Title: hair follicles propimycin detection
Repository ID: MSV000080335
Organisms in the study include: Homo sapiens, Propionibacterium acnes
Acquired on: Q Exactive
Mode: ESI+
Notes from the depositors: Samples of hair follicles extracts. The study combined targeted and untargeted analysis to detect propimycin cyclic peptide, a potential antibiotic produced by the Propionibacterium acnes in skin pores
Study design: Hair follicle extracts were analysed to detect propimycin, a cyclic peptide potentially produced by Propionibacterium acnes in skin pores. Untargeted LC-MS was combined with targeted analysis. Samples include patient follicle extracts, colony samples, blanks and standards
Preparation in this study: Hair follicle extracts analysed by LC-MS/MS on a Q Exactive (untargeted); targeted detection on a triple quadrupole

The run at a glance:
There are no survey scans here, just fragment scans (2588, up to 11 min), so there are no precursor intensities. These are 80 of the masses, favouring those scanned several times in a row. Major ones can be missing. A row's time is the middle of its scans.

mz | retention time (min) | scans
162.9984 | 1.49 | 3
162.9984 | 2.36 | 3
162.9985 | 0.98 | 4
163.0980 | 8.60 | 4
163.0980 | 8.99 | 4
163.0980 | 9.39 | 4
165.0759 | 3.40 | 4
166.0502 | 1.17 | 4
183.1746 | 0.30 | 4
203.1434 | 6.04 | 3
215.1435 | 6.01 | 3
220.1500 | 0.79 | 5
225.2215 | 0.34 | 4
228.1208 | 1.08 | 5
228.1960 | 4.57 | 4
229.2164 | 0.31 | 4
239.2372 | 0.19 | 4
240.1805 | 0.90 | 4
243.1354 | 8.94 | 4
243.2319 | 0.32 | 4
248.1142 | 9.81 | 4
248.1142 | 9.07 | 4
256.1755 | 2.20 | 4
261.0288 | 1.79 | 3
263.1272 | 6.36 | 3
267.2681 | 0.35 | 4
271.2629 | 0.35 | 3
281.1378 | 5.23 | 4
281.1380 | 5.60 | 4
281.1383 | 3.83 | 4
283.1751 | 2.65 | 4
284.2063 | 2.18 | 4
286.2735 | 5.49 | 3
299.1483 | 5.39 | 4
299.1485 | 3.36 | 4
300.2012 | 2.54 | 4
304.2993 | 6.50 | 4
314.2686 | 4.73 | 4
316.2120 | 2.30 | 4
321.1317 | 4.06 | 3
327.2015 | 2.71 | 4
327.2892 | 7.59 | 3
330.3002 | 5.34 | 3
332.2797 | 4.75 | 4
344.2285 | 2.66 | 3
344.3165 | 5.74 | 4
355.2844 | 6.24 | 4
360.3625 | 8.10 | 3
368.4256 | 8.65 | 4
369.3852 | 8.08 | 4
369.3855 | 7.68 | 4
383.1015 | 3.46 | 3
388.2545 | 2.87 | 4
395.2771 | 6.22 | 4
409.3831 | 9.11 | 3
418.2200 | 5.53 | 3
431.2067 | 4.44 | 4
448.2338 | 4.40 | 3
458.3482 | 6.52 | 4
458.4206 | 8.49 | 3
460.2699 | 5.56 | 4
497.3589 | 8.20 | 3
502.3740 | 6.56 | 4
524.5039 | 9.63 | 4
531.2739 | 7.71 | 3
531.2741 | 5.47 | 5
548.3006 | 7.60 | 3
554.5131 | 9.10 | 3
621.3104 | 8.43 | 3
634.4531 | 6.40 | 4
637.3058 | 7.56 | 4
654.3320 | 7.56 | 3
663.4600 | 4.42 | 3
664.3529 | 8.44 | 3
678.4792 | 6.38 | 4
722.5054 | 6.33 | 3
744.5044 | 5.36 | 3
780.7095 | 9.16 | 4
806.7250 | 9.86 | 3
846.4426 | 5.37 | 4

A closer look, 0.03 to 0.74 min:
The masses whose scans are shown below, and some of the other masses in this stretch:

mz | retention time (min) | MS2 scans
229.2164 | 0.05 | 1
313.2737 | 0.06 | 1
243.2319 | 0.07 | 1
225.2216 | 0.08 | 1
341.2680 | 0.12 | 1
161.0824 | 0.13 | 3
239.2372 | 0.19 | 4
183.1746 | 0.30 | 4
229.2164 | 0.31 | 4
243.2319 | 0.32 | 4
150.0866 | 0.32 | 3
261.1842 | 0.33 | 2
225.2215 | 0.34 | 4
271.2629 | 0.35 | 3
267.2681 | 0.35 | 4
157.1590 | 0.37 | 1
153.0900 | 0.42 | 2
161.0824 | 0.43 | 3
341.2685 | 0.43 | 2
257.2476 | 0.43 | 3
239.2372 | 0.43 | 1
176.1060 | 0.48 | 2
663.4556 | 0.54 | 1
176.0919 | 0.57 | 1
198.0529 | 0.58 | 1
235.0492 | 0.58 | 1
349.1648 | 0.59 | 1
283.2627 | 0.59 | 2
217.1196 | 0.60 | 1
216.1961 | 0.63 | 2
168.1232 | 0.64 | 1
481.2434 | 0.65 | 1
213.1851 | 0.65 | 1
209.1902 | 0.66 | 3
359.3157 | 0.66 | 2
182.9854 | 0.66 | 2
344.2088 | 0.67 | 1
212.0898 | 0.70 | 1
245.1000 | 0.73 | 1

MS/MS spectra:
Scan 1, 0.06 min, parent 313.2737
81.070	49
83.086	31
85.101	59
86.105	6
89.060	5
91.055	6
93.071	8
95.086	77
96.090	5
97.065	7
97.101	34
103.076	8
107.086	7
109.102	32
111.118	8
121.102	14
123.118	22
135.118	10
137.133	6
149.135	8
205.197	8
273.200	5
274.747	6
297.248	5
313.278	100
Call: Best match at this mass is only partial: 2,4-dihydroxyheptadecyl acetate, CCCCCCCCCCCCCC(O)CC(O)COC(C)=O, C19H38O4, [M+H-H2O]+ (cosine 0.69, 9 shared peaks). Tentative formulas, best first: C19H37O3+ 0.72. Under C19H37O3+: peaks explained: 137.133 C10H17+, 111.118 C8H15+, 107.086 C8H11+, 103.076 C5H11O2+, 97.101 C7H13+, 97.065 C6H9O+, 95.086 C7H11+, 93.071 C7H9+, 91.055 C7H7+, 85.101 C6H13+, 83.086 C6H11+, 81.070 C6H9+.

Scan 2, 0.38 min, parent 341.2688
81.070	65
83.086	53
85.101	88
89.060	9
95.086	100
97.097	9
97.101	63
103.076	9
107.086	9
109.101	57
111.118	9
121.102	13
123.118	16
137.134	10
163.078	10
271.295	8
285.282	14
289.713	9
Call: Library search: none. Tentative formulas, best first: C20H37O4+ 0.82. The first would be C20H36O4 as [M+H]+. Under C20H37O4+: peaks explained: 109.101 C8H13+, 107.086 C8H11+, 103.076 C5H11O2+, 97.101 C7H13+, 95.086 C7H11+, 85.101 C6H13+, 83.086 C6H11+, 81.070 C6H9+.

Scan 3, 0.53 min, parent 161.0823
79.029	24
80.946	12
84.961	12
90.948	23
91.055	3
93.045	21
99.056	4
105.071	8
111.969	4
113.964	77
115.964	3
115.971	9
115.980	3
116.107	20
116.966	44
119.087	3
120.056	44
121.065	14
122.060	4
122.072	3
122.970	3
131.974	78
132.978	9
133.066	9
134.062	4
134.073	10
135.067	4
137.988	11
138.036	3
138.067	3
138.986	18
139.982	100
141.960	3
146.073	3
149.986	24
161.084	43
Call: The ion is C8H9N4+. This scan alone may not settle the call. Much of the strong signal is not assigned to this ion.

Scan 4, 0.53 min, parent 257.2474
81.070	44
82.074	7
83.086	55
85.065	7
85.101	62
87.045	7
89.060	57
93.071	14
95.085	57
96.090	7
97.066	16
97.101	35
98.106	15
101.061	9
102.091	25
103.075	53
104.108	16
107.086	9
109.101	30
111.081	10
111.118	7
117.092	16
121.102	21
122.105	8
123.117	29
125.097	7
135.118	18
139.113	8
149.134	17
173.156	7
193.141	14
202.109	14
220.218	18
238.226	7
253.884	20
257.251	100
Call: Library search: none. Formula: undetermined. Low-mass fragments fit 111.118 C8H15+, 103.075 C5H11O2+, 101.061 C5H9O2+, 97.101 C7H13+, 89.060 C4H9O2+, 87.045 C4H7O2+, 85.101 C6H13+, 85.065 C5H9O+, 83.086 C6H11+. Often a marker: 89.060 (polyethylene glycol unit); isomers are possible.

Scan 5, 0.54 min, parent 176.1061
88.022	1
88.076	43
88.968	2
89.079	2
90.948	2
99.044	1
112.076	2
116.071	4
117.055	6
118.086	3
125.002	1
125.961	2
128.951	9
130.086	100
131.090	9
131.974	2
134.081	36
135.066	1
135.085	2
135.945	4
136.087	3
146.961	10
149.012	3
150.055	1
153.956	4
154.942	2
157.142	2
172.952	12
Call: Best ion formula, uncertain: C11H14NO+. This scan alone may not settle the call. Much of the strong signal is not assigned to this ion.

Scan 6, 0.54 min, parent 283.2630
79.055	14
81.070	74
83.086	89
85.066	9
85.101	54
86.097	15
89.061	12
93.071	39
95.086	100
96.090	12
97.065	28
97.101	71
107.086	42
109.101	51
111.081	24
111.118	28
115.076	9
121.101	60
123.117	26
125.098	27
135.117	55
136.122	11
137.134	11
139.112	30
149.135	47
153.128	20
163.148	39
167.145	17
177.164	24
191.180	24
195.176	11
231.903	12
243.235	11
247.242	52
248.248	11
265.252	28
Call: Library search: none. Formula: undetermined. Losses from the precursor: H2O to 265.252, 2 H2O to 247.242. Low-mass fragments fit 153.128 C10H17O+, 111.081 C7H11O+, 109.101 C8H13+, 97.101 C7H13+, 97.065 C6H9O+, 95.086 C7H11+, 85.101 C6H13+, 81.070 C6H9+.

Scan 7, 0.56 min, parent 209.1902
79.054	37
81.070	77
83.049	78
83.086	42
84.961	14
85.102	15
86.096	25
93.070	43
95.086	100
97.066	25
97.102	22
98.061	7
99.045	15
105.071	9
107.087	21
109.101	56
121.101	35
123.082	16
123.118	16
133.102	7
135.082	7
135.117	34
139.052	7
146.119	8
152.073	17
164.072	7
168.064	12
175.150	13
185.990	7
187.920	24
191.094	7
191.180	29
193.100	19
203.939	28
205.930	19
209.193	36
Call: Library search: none. Formula: undetermined. Losses from the precursor: H2O to 191.180. Low-mass fragments fit 109.101 C8H13+, 95.086 C7H11+, 93.070 C7H9+, 85.102 C6H13+, 83.086 C6H11+, 83.049 C5H7O+, 81.070 C6H9+, 79.054 C6H7+.

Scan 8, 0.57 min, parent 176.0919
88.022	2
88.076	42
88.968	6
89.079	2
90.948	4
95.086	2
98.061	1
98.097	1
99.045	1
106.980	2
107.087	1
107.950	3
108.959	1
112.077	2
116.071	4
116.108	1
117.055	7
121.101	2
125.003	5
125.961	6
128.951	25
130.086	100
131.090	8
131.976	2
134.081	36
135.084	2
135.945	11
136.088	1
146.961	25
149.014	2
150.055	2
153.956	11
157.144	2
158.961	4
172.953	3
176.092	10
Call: Best ion formula, uncertain: C7H14NO4+. This spectrum alone may not be enough to confirm it.
Assigned peaks:
88.076: C4H10NO+ loss of C3H4O3
117.055: C5H9O3+ loss of C2H5NO
130.086: C6H12NO2+ loss of CH2O2
134.081: C5H12NO3+ loss of C2H2O
176.092: C7H14NO4+ (precursor)

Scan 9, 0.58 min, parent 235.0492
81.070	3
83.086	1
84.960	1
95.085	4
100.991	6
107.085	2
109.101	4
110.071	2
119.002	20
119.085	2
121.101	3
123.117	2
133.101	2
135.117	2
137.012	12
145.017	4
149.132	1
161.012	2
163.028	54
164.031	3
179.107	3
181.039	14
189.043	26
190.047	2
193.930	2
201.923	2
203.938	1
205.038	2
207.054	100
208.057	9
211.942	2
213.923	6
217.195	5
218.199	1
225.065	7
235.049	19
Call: Likely metal adduct ion.

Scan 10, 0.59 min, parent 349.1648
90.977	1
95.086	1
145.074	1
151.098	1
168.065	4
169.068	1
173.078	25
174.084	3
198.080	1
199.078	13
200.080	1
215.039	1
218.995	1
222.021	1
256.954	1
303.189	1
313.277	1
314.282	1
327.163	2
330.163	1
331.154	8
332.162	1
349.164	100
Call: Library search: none. Formula: undetermined. Losses from the precursor: H2O to 331.154.

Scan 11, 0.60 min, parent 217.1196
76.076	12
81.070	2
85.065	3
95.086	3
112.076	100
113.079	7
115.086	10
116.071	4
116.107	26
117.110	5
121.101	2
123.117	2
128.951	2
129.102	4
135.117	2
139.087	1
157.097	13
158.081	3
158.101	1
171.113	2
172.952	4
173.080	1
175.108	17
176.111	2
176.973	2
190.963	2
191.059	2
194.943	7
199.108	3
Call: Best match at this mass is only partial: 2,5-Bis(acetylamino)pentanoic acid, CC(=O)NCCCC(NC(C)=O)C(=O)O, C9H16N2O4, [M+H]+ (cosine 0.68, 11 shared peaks). Formula: undetermined. Losses from the precursor: C2H2O to 175.108. Low-mass fragments fit 157.097 C7H13N2O2+, 116.107 C6H14NO+, 115.086 C5H11N2O+, 112.076 C6H10NO+, 76.076 C3H10NO+.

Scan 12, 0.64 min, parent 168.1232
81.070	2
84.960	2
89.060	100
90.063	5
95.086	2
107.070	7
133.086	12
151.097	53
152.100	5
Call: [M+NH4]+ of C6H14O4, probably Triethylene glycol, OCCOCCOCCO. Class: Organooxygen compounds.
Assigned peaks:
89.060: C4H9O2+
107.070: C4H11O3+ loss of C2H7NO
133.086: C6H13O3+ loss of H2O + NH3
151.097: C6H15O4+ loss of NH3
Structure candidates for C6H14O4 [M+NH4]+, most likely first:
Triethylene glycol, OCCOCCOCCO, p=0.79
not listed, p=0.21

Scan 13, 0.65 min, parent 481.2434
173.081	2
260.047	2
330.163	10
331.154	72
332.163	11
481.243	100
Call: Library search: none. Tentative formulas, best first: C25H37O9+ 0.80. The first would be C25H36O9 as [M+H]+.

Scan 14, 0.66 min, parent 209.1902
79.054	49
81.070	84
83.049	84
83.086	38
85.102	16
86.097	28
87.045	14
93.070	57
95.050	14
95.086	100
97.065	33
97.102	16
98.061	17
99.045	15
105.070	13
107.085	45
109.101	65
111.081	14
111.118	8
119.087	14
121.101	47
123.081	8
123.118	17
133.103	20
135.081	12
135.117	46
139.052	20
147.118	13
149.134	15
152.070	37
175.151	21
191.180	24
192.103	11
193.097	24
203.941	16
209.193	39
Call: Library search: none. Formula: undetermined. Losses from the precursor: H2O to 191.180. Low-mass fragments fit 123.081 C8H11O+, 111.118 C8H15+, 109.101 C8H13+, 107.085 C8H11+, 97.065 C6H9O+, 95.086 C7H11+, 95.050 C6H7O+, 93.070 C7H9+, 83.086 C6H11+, 83.049 C5H7O+, 81.070 C6H9+, 79.054 C6H7+.

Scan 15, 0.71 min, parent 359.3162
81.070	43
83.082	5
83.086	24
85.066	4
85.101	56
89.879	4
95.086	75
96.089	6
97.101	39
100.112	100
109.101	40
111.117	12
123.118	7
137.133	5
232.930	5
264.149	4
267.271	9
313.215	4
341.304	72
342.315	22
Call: The ion is C21H43O4+. Class: Glycerolipids.
Assigned peaks:
81.070: C6H9+
83.086: C6H11+
85.066: C5H9O+
85.101: C6H13+
95.086: C7H11+
97.101: C7H13+
109.101: C8H13+
111.117: C8H15+
137.133: C10H17+
341.304: C21H41O3+ loss of H2O

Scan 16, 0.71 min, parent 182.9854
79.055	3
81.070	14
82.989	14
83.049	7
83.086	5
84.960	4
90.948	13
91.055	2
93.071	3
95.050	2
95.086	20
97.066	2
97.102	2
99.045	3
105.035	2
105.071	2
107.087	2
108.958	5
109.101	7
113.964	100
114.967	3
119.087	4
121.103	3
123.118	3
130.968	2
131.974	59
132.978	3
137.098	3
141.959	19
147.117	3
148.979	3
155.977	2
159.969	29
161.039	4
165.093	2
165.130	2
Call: Likely inorganic or metal-containing ion.

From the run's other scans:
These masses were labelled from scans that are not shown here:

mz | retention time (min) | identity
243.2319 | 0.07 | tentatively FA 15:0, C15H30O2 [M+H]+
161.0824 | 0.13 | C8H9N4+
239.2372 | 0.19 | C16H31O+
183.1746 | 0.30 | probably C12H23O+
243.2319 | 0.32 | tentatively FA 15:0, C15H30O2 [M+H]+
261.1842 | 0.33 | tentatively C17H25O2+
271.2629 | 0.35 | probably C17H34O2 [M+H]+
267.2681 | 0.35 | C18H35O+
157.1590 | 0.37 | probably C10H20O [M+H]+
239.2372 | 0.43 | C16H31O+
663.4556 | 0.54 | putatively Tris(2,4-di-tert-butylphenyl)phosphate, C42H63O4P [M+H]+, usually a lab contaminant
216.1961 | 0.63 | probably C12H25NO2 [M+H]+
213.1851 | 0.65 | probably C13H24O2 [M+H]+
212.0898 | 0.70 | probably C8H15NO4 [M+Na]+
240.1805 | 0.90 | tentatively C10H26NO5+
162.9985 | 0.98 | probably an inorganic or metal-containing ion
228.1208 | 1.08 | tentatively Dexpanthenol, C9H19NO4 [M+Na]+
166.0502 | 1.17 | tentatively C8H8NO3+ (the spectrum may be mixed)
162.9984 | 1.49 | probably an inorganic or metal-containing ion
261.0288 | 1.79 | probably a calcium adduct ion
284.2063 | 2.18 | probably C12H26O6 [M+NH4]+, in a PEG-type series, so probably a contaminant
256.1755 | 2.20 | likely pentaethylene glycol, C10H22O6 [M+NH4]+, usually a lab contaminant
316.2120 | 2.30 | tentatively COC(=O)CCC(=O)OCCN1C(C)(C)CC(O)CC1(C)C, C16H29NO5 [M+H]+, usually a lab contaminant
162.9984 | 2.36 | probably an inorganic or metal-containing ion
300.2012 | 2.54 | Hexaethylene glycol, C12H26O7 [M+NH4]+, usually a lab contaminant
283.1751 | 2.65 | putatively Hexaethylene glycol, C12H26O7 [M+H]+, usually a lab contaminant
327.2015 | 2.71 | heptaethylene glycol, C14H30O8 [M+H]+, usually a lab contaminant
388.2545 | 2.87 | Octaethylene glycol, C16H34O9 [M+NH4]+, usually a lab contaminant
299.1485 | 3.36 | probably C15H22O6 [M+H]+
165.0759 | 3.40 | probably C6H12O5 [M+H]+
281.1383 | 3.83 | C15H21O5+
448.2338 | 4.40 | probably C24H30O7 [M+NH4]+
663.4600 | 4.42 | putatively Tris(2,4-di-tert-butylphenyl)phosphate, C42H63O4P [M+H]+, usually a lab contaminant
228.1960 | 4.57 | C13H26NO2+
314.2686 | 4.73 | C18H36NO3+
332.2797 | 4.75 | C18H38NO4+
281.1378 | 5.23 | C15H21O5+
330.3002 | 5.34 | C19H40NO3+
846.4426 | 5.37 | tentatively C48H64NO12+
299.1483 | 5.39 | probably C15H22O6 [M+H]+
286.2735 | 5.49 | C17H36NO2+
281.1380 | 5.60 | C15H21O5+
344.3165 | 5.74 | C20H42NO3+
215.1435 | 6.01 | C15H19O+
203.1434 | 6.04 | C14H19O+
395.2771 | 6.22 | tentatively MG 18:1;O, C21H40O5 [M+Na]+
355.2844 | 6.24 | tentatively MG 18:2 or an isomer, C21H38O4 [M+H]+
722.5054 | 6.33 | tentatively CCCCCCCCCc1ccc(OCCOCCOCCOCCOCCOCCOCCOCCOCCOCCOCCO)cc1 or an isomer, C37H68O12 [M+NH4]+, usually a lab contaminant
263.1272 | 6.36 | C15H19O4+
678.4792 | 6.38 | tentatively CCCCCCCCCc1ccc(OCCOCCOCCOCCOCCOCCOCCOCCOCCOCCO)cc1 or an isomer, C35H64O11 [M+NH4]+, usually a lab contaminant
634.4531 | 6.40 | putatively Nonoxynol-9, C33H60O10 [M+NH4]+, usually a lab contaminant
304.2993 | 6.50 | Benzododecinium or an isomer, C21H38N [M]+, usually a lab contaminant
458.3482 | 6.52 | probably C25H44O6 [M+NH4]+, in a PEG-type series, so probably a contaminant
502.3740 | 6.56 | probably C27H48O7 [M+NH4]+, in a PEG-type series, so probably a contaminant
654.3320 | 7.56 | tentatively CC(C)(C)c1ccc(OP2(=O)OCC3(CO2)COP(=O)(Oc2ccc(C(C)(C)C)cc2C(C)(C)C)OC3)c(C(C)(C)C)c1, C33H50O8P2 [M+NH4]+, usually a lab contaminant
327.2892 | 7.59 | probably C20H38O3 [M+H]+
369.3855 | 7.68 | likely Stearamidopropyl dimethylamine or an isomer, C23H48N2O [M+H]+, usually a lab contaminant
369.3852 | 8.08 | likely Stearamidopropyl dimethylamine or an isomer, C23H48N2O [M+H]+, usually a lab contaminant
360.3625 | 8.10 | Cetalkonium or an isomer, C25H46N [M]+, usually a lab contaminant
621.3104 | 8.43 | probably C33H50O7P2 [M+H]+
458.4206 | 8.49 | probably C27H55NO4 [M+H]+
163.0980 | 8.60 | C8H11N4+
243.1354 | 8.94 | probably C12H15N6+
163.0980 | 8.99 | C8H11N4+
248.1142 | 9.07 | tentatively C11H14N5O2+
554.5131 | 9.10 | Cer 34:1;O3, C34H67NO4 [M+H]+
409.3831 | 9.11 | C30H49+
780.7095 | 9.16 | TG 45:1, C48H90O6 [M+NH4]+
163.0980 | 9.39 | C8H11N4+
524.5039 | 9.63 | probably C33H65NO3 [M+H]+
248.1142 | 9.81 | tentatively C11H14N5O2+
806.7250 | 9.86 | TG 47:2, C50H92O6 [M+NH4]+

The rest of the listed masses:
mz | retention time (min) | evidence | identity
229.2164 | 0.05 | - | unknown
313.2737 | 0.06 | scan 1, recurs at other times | unknown (perhaps background, or a peak's tail)
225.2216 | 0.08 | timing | probably [M+H-H2O]+ of the molecule that gives 243.2319 (tentatively FA 15:0)
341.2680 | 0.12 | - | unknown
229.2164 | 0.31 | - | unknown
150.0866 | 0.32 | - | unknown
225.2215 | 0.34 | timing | probably [M+H-H2O]+ of the molecule that gives 243.2319 (tentatively FA 15:0)
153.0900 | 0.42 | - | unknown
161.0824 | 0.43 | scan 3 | probably C8H9N4+ (the spectrum may be mixed)
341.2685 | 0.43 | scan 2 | unknown
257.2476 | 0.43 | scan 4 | unknown
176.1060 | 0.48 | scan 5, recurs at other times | tentatively C11H14NO+ (the spectrum may be mixed) (perhaps background, or a peak's tail)
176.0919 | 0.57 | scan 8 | tentatively C7H14NO4+
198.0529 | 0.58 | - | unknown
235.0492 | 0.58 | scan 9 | probably a metal adduct ion
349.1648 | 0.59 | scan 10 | unknown
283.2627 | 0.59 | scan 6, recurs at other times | unknown (perhaps background, or a peak's tail)
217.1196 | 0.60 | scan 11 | unknown
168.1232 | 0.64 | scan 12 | likely Triethylene glycol, C6H14O4 [M+NH4]+, usually a lab contaminant
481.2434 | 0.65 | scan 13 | unknown
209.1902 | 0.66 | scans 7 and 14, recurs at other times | unknown (perhaps background, or a peak's tail)
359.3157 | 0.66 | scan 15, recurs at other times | C21H43O4+ (perhaps background, or a peak's tail)
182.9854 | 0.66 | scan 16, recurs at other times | probably an inorganic or metal-containing ion (perhaps background, or a peak's tail)
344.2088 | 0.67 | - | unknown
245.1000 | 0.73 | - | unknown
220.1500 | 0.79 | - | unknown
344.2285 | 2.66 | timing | probably [M+NH4]+ of the molecule that gives 327.2015 (heptaethylene glycol), usually a lab contaminant
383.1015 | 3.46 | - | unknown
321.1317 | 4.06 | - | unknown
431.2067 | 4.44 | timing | probably [M+H]+ of the molecule that gives 448.2338 (C24H30O7)
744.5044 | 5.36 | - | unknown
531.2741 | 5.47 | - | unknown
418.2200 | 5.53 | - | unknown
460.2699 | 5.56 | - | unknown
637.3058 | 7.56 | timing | probably [M+H]+ of the molecule that gives 654.3320 (C33H50O8P2), usually a lab contaminant
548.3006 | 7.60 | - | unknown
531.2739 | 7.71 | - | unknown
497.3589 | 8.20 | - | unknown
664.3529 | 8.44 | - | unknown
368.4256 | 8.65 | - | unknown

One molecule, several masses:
- At 0.07 min, 2 masses probably come from one molecule, tentatively FA 15:0 (C15H30O2): 243.2319 [M+H]+ and 225.2216 [M+H-H2O]+.
- At 0.32 min, 2 masses probably come from one molecule, tentatively FA 15:0 (C15H30O2): 243.2319 [M+H]+ and 225.2215 [M+H-H2O]+.
- At 2.71 min, 2 masses probably come from one molecule, heptaethylene glycol (C14H30O8), usually a lab contaminant: 327.2015 [M+H]+ and 344.2285 [M+NH4]+.
- At 4.40 min, 2 masses probably come from one molecule, C24H30O7: 448.2338 [M+NH4]+ and 431.2067 [M+H]+.
- At 7.56 min, 2 masses probably come from one molecule, tentatively CC(C)(C)c1ccc(OP2(=O)OCC3(CO2)COP(=O)(Oc2ccc(C(C)(C)C)cc2C(C)(C)C)OC3)c(C(C)(C)C)c1 (C33H50O8P2), usually a lab contaminant: 654.3320 [M+NH4]+ and 637.3058 [M+H]+.